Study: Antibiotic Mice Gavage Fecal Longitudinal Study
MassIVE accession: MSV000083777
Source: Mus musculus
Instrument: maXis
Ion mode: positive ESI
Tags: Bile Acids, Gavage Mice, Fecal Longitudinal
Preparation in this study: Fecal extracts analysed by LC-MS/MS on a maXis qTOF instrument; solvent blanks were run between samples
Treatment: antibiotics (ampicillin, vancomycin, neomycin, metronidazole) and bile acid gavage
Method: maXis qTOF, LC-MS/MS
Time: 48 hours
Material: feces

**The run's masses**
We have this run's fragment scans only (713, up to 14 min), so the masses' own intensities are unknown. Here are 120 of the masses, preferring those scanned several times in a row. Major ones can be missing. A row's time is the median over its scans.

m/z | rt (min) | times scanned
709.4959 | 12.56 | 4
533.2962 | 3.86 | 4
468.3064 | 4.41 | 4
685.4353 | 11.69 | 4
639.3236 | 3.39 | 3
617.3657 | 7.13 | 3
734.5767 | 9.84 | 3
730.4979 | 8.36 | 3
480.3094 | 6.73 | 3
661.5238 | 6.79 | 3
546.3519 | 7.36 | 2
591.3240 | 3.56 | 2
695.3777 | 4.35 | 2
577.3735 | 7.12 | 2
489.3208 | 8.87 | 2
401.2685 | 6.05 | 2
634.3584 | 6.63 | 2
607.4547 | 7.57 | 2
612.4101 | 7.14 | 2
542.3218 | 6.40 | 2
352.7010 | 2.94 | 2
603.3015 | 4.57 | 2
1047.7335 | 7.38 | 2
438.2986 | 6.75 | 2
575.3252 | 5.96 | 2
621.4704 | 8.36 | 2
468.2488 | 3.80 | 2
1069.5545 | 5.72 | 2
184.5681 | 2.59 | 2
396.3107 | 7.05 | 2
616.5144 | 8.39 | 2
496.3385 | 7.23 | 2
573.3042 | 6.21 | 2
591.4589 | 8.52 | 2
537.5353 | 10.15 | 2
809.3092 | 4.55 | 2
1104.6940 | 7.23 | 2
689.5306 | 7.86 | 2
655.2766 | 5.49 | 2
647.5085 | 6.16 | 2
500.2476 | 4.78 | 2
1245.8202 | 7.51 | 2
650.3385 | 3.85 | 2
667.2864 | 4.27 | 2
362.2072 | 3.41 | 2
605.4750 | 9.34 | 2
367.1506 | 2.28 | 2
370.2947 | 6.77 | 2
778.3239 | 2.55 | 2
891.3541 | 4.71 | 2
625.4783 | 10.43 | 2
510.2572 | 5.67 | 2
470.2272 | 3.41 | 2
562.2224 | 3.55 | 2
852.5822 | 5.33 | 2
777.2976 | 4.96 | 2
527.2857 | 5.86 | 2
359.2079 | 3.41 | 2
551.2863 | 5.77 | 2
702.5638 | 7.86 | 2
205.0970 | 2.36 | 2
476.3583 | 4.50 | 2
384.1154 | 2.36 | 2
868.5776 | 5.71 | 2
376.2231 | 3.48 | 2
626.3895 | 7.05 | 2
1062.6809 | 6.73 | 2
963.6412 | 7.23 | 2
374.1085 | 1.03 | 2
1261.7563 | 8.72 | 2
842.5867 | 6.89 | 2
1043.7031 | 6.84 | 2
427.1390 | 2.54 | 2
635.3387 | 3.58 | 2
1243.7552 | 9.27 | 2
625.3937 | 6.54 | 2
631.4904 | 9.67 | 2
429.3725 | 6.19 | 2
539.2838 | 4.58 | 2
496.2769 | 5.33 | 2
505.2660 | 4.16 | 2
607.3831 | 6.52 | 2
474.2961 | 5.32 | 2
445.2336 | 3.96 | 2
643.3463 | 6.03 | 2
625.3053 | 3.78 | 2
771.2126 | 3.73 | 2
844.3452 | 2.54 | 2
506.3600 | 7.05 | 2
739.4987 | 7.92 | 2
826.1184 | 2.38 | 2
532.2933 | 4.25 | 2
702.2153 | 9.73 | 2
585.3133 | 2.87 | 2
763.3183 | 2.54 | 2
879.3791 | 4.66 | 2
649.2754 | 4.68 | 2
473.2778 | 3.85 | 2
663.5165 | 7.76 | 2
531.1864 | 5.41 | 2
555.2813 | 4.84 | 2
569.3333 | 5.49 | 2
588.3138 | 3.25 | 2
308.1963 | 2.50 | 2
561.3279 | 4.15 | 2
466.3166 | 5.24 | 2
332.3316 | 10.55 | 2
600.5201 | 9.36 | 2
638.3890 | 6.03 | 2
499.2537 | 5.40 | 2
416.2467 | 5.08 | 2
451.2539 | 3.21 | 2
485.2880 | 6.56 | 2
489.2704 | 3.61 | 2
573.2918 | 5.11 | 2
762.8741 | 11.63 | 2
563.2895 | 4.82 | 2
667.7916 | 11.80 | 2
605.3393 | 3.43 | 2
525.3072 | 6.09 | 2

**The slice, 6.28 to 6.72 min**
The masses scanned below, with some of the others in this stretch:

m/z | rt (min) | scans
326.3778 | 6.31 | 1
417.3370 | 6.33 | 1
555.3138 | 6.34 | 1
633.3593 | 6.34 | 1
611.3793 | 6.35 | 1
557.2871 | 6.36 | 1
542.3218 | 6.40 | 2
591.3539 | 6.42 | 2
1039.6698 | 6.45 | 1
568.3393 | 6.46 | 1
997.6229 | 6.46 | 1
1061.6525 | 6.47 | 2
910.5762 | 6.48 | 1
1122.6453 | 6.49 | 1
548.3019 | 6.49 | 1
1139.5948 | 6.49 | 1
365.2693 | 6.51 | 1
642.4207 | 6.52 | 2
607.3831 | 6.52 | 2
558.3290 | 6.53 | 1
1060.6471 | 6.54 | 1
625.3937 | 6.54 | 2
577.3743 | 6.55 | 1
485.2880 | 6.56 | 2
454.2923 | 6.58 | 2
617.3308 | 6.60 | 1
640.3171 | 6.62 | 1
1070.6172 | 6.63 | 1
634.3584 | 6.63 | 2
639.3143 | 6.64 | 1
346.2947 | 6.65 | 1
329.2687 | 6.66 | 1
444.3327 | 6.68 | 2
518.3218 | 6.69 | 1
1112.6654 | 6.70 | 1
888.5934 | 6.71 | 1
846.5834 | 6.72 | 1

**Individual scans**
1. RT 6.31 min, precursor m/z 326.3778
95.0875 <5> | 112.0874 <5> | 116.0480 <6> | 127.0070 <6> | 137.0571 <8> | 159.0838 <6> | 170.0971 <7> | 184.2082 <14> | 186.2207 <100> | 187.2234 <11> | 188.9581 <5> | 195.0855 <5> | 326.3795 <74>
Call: Likely Didecyl-dimethylammonium, CCCCCCCCCC[N+](C)(C)CCCCCCCCCC or a close isomer (C22H48N, [M]+). (p = 0.84). Likely class: Organonitrogen compounds.
Chance of each structure for C22H48N [M]+: Didecyl-dimethylammonium, CCCCCCCCCC[N+](C)(C)CCCCCCCCCC 45%; other 55%
Peaks: 326.3795 C22H48N+ precursor; 186.2207 C12H28N+

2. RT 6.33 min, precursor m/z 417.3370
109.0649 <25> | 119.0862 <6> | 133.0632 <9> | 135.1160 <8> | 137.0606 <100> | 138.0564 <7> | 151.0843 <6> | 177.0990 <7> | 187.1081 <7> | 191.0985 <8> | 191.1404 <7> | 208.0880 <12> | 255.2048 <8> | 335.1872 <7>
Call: Best ion formula, uncertain: C27H45O3+. A better scan would help confirm this.

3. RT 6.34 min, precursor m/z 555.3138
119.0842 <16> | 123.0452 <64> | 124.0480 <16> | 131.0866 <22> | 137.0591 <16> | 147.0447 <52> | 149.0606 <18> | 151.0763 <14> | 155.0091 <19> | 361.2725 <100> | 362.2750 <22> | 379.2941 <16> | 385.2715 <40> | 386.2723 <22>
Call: Best ion formula, uncertain: C29H47O10+. A better scan would help confirm this.

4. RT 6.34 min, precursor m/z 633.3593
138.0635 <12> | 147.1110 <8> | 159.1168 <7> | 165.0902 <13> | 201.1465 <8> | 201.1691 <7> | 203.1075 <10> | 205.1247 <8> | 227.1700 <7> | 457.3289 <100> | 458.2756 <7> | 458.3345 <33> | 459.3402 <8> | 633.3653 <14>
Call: Likely formula C33H54O10 ([M+Na]+, ion C33H54NaO10+). A better scan would help confirm this. (p = 0.71).
Peaks: 633.3653 C33H54NaO10+ precursor; 457.3289 C27H46NaO4+; 203.1075 C13H15O2+; 165.0902 C10H13O2+; 159.1168 C12H15+

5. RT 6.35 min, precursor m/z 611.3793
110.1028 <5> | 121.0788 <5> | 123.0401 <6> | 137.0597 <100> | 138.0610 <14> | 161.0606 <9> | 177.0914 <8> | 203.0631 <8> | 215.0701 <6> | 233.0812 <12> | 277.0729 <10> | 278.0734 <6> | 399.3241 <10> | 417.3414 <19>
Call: Elutes with scan 4, and the two masses fit one molecule, C33H54O10, as [M+Na]+ there and [M+H]+ here. So this ion is probably C33H55O10+.
Peaks: 399.3241 C27H43O2+; 233.0812 C13H13O4+; 215.0701 C13H11O3+; 177.0914 C11H13O2+; 137.0597 C8H9O2+

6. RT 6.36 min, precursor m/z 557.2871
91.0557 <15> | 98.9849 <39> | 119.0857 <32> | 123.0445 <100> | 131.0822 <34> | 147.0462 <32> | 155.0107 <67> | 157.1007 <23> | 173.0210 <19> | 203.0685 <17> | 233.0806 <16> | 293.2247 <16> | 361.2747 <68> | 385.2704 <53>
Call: Small ions: 157.1007 C12H13+, 123.0445 C7H7O2+, 119.0857 C9H11+.

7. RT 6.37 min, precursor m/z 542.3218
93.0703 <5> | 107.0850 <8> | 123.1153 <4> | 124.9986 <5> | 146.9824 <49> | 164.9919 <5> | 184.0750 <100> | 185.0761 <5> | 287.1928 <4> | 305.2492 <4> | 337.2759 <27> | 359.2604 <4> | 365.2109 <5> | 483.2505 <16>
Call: Best ion formula, uncertain: C26H50NNaO7P+. (p = 0.87). Likely class: Glycerophospholipids.
Peaks: 483.2505 C23H41NaO7P+ (loss of C3H9N); 337.2759 C24H35N+•; 184.0750 C12H10NO+; 164.9919 C2H7NaO5P+; 146.9824 C2H5NaO4P+; 107.0850 C8H11+; 93.0703 C7H9+

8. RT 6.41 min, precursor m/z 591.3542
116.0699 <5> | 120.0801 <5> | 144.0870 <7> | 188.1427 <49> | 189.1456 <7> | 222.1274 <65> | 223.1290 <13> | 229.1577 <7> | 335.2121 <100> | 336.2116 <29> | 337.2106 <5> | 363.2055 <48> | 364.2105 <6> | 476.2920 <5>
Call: Best ion formula, uncertain: C34H47N4O5+. (p = 0.63).
Peaks: 476.2920 C29H38N3O3+; 363.2055 C23H27N2O2+; 337.2106 C18H29N2O4+; 335.2121 C22H27N2O+; 229.1577 C16H21O+; 222.1274 C16H16N+; 188.1427 C13H18N+; 120.0801 C8H10N+; 116.0699 C5H10NO2+

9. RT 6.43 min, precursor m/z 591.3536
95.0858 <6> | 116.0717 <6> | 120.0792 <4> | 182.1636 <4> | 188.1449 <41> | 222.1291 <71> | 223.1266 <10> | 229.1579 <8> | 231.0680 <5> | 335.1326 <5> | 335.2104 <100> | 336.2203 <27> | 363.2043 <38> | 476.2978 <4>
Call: Best ion formula, uncertain: C34H47N4O5+. (p = 0.63).
Peaks: 336.2203 C22H28N2O+•; 335.2104 C22H27N2O+; 335.1326 C15H19N4O5+; 229.1579 C16H21O+; 95.0858 C7H11+

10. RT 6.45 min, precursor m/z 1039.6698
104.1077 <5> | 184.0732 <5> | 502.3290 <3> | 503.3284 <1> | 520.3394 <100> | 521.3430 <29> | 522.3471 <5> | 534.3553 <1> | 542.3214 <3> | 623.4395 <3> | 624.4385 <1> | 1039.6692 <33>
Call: Ion formula C52H101N2O14P2+; adduct and structure open. This ion alone may not settle the call. Much of the strong signal is not assigned to this ion.

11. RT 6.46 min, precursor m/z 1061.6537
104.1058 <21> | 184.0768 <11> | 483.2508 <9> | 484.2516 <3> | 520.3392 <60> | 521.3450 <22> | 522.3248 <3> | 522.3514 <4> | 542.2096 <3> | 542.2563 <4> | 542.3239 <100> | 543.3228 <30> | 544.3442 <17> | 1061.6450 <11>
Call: Best ion formula, uncertain: C52H100N2NaO14P2+. Much of the strong signal is not assigned to this ion.

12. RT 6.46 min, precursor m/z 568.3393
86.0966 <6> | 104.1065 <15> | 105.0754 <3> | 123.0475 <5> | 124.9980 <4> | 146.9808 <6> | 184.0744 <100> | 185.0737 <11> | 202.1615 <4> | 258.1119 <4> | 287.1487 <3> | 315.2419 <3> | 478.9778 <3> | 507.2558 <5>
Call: Ion formula C30H51NO7P+; adduct and structure open. A better scan would help confirm this.

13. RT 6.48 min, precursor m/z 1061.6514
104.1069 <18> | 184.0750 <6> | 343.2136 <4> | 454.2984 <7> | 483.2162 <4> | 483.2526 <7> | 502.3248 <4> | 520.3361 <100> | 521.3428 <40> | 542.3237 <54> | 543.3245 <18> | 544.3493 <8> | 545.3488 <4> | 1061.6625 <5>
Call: Best ion formula, uncertain: C52H100N2NaO14P2+. A better scan would help confirm this. Much of the strong signal is not assigned to this ion.

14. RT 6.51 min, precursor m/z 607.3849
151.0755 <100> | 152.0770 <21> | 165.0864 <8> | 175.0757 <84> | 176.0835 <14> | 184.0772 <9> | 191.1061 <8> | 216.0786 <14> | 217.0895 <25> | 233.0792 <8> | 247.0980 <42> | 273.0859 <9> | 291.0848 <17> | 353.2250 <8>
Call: Best ion formula, uncertain: C34H55O9+. A better scan would help confirm this. (p = 0.78).
Peaks: 291.0848 C15H15O6+; 216.0786 C13H12O3+•; 191.1061 C12H15O2+; 176.0835 C11H12O2+•; 175.0757 C11H11O2+; 151.0755 C9H11O2+

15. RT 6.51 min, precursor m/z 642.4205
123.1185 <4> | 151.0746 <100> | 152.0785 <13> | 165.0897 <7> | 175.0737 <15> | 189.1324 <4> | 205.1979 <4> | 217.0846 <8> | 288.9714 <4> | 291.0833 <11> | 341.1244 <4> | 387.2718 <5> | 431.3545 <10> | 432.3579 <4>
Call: Likely formula C34H56O10 ([M+NH4]+, ion C34H60NO10+). (p = 0.90). Likely class: Prenol lipids.
Peaks: 387.2718 C21H39O6+; 341.1244 C16H21O8+; 217.0846 C13H13O3+; 151.0746 C9H11O2+

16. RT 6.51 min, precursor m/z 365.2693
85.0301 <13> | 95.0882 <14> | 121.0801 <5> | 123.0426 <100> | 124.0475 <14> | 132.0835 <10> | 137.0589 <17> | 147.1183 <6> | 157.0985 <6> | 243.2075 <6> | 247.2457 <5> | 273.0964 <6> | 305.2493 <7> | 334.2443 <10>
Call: Best ion formula, uncertain: C22H37O4+.

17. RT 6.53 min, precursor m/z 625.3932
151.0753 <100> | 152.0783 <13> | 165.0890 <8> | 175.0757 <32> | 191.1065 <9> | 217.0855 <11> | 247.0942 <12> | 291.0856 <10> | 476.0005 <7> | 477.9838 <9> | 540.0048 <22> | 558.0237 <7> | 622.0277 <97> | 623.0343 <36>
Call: Likely formula C34H56O10 ([M+H]+, ion C34H57O10+). Much of the strong signal is not assigned to this ion.

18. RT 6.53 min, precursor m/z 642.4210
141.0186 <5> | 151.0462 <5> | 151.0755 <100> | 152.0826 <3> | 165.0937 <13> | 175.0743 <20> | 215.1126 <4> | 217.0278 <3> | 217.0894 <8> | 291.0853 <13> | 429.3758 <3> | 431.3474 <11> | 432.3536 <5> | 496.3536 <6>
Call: Likely formula C34H56O10 ([M+NH4]+, ion C34H60NO10+). (p = 0.88). Likely class: Prenol lipids.
Peaks: 291.0853 C15H15O6+; 175.0743 C11H11O2+; 151.0755 C9H11O2+; 141.0186 C6H5O4+

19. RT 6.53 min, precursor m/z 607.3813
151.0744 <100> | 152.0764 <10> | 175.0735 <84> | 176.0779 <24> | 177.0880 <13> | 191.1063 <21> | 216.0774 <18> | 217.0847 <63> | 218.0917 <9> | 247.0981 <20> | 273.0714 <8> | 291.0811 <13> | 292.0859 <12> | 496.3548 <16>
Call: Elutes with scan 15, and together they fit one molecule, C34H56O10, as [M+NH4]+ there and [M+H-H2O]+ here. That would make the ion C34H55O9+.
Peaks: 496.3548 C32H48O4+•; 217.0847 C13H13O3+; 216.0774 C13H12O3+•; 191.1063 C12H15O2+; 151.0744 C9H11O2+

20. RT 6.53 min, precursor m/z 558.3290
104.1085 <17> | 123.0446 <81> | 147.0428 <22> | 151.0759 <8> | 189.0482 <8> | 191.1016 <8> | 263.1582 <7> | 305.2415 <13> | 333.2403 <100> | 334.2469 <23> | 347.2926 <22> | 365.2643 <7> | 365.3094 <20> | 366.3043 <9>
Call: Small ions: 151.0759 C9H11O2+, 123.0446 C7H7O2+.

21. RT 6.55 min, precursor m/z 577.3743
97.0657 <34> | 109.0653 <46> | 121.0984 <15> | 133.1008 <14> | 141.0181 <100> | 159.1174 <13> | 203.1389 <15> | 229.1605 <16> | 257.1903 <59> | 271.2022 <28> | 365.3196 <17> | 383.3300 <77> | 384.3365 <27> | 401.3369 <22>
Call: Likely formula C33H52O8 ([M+H]+, ion C33H53O8+). (p = 0.82).
Chance of each structure for C33H52O8 [M+H]+: CC(C)CCCC(C)C1C(OC2OC(C(=O)O)C(O)C(O)C2O)CC2C3CCC4=CC(=O)CCC4(C)C3CCC21C (in silico) 5%; CC(CCCC(C)C1CCC2C3CCC4=CC(=O)CCC4(C)C3CCC12C)COC1OC(C(=O)O)C(O)C(O)C1O (in silico) 3%; CC(C)CCC(OC1OC(C(=O)O)C(O)C(O)C1O)C(C)C1CCC2C3CCC4=CC(=O)CCC4(C)C3CCC12C (in silico) 3%; other 89%
Peaks: 384.3365 C27H44O+•; 383.3300 C27H43O+; 365.3196 C27H41+; 257.1903 C18H25O+; 159.1174 C12H15+; 141.0181 C6H5O4+; 133.1008 C10H13+; 109.0653 C7H9O+

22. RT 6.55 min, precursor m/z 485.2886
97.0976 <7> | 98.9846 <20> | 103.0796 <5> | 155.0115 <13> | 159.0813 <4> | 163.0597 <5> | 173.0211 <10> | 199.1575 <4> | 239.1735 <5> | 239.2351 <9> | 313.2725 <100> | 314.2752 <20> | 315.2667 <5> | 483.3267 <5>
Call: Probably LPG 16:0, C22H45O9P, as [M+H]+. (p = 0.76).
Peaks: 313.2725 C19H37O3+; 173.0211 C3H10O6P+; 163.0597 C6H11O5+; 98.9846 H4O4P+

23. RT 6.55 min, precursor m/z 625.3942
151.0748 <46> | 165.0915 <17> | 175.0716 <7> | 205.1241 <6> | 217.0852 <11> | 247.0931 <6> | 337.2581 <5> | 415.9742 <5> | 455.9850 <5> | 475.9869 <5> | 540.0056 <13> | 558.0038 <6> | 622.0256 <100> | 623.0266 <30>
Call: Likely formula C34H56O10 ([M+H]+, ion C34H57O10+). Much of the strong signal is not assigned to this ion.

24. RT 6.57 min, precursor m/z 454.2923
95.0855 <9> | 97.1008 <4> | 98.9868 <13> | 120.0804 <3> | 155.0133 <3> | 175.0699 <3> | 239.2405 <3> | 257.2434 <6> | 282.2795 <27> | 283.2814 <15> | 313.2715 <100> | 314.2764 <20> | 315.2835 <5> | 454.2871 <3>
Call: [M+H]+ of LPE 16:0, C21H44NO7P (rule-based lipid annotation). The spectrum gives chain length, not branching or attachment site.
Peaks: 454.2871 C21H45NO7P+ precursor; 313.2715 C19H37O3+; 282.2795 C18H36NO+; 95.0855 C7H11+

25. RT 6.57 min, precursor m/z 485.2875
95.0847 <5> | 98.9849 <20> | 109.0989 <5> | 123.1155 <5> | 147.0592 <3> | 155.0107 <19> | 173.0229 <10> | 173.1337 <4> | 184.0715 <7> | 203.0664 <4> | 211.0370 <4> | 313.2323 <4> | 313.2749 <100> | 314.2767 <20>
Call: Tentatively the lipid LPG 16:0 (C22H45O9P, [M+H]+). A better scan would help confirm this. (p = 0.70).
Peaks: 313.2749 C19H37O3+; 155.0107 C3H8O5P+; 98.9849 H4O4P+; 95.0847 C7H11+

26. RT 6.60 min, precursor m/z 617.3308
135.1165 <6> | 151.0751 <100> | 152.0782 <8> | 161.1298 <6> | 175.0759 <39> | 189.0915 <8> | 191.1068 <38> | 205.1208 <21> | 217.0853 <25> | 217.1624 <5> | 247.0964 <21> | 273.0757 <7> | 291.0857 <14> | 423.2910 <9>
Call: Best ion formula, uncertain: C34H49O10+. (p = 0.75).
Peaks: 423.2910 C28H39O3+; 291.0857 C15H15O6+; 273.0757 C15H13O5+; 247.0964 C14H15O4+; 217.0853 C13H13O3+; 191.1068 C12H15O2+; 189.0915 C12H13O2+; 175.0759 C11H11O2+; 151.0751 C9H11O2+; 135.1165 C10H15+

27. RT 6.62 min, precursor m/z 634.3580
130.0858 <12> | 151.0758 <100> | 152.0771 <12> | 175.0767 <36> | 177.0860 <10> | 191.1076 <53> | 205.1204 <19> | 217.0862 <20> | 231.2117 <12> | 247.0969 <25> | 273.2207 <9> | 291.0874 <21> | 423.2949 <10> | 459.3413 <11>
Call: Likely formula C34H48O10 ([M+NH4]+, ion C34H52NO10+). (p = 0.93).
Peaks: 423.2949 C21H43O8+; 291.0874 C15H15O6+; 273.2207 C19H29O+; 247.0969 C14H15O4+; 231.2117 C17H27+; 217.0862 C13H13O3+; 191.1076 C12H15O2+; 151.0758 C9H11O2+

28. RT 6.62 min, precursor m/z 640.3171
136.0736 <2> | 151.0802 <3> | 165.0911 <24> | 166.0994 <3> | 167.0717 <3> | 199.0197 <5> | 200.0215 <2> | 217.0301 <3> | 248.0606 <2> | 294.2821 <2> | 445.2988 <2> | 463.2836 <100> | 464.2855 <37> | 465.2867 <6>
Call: Best ion formula, uncertain: C34H48NaO10+. What was isolated is the M+1 isotope of that ion. (p = 0.59)

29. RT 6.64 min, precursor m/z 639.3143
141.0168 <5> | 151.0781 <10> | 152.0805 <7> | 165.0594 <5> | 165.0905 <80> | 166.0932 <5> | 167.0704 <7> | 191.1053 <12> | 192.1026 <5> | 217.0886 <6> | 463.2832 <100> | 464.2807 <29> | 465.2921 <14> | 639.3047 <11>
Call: Elutes with scan 27, and together they fit one molecule, C34H48O10, as [M+NH4]+ there and [M+Na]+ here. So this ion is probably C34H48NaO10+.
Peaks: 191.1053 C12H15O2+; 167.0704 C9H11O3+; 165.0905 C10H13O2+

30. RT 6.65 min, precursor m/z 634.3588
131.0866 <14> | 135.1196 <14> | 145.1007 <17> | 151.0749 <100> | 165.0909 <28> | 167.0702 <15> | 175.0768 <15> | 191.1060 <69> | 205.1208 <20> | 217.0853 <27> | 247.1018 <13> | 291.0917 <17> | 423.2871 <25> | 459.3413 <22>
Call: Best ion formula, uncertain: C34H52NO10+. (p = 0.79).
Peaks: 423.2871 C28H39O3+; 217.0853 C13H13O3+; 191.1060 C12H15O2+; 167.0702 C9H11O3+; 165.0909 C10H13O2+; 151.0749 C9H11O2+; 145.1007 C11H13+

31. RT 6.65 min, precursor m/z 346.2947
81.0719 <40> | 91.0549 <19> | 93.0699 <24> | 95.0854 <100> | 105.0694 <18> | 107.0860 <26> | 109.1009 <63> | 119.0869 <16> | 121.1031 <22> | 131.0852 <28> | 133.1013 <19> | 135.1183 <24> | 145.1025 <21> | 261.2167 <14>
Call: Best ion formula, uncertain: C19H40NO4+. This ion alone may not settle the call. (p = 0.60).
Peaks: 133.1013 C10H13+; 131.0852 C10H11+; 109.1009 C8H13+; 107.0860 C8H11+; 105.0694 C8H9+; 95.0854 C7H11+; 93.0699 C7H9+; 91.0549 C7H7+

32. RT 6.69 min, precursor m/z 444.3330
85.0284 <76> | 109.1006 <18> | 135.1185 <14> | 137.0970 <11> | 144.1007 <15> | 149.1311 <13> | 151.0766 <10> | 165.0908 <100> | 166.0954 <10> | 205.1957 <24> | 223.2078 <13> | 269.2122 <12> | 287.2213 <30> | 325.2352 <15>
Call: [M+H]+ of CAR 17:1;O2, C24H45NO6 (rule-based lipid annotation).
Peaks: 325.2352 C19H33O4+; 287.2213 C16H31O4+; 269.2122 C16H29O3+; 205.1957 C15H25+; 165.0908 C10H13O2+; 109.1006 C8H13+; 85.0284 C4H5O2+

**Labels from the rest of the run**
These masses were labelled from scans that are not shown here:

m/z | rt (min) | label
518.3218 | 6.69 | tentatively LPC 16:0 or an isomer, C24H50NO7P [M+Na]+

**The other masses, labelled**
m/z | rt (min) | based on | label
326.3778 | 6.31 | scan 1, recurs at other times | likely Didecyl-dimethylammonium or an isomer, C22H48N [M]+, usually a lab contaminant (perhaps background, or a peak's tail)
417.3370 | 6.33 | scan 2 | tentatively C27H45O3+
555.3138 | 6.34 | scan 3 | tentatively C29H47O10+
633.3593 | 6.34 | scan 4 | probably C33H54O10 [M+Na]+
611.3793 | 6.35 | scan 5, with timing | probably [M+H]+ of the molecule that gives 633.3593 (C33H54O10)
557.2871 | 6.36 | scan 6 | unknown
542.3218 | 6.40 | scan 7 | tentatively C26H50NNaO7P+
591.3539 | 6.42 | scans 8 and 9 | tentatively C34H47N4O5+
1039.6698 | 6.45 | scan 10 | probably C52H101N2O14P2+ (the spectrum may be mixed)
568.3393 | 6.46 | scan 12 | probably C30H51NO7P+
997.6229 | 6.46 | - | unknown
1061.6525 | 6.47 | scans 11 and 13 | tentatively C52H100N2NaO14P2+ (the spectrum may be mixed)
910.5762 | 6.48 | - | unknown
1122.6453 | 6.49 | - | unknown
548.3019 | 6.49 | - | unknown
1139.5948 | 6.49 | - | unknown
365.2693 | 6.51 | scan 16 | tentatively C22H37O4+
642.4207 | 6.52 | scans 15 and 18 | probably C34H56O10 [M+NH4]+
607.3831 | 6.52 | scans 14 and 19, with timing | probably [M+H-H2O]+ of the molecule that gives 625.3937 (C34H56O10)
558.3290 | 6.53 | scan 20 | unknown
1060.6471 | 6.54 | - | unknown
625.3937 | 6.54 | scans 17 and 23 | probably C34H56O10 [M+H]+ (the spectrum may be mixed)
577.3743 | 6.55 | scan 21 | probably C33H52O8 [M+H]+
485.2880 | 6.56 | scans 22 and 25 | likely LPG 16:0, C22H45O9P [M+H]+
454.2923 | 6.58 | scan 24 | LPE 16:0, C21H44NO7P [M+H]+
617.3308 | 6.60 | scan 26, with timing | probably [M+H]+ of the molecule that gives 634.3584 (C34H48O10)
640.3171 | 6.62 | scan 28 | perhaps an isotope peak of C34H48NaO10+
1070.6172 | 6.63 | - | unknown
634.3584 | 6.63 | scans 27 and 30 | probably C34H48O10 [M+NH4]+
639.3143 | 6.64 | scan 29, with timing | probably [M+Na]+ of the molecule that gives 634.3584 (C34H48O10)
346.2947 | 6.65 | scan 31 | tentatively C19H40NO4+
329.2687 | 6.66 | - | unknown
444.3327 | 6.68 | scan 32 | CAR 17:1;O2, C24H45NO6 [M+H]+
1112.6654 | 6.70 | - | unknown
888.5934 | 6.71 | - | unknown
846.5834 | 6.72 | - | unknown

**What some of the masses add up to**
- At 6.34 min, 2 masses probably come from one molecule, C33H54O10: 633.3593 [M+Na]+ and 611.3793 [M+H]+.
- At 6.54 min, 2 masses probably come from one molecule, C34H56O10: 625.3937 [M+H]+ and 607.3831 [M+H-H2O]+.
- At 6.63 min, 3 masses probably come from one molecule, C34H48O10: 634.3584 [M+NH4]+, 617.3308 [M+H]+ and 639.3143 [M+Na]+.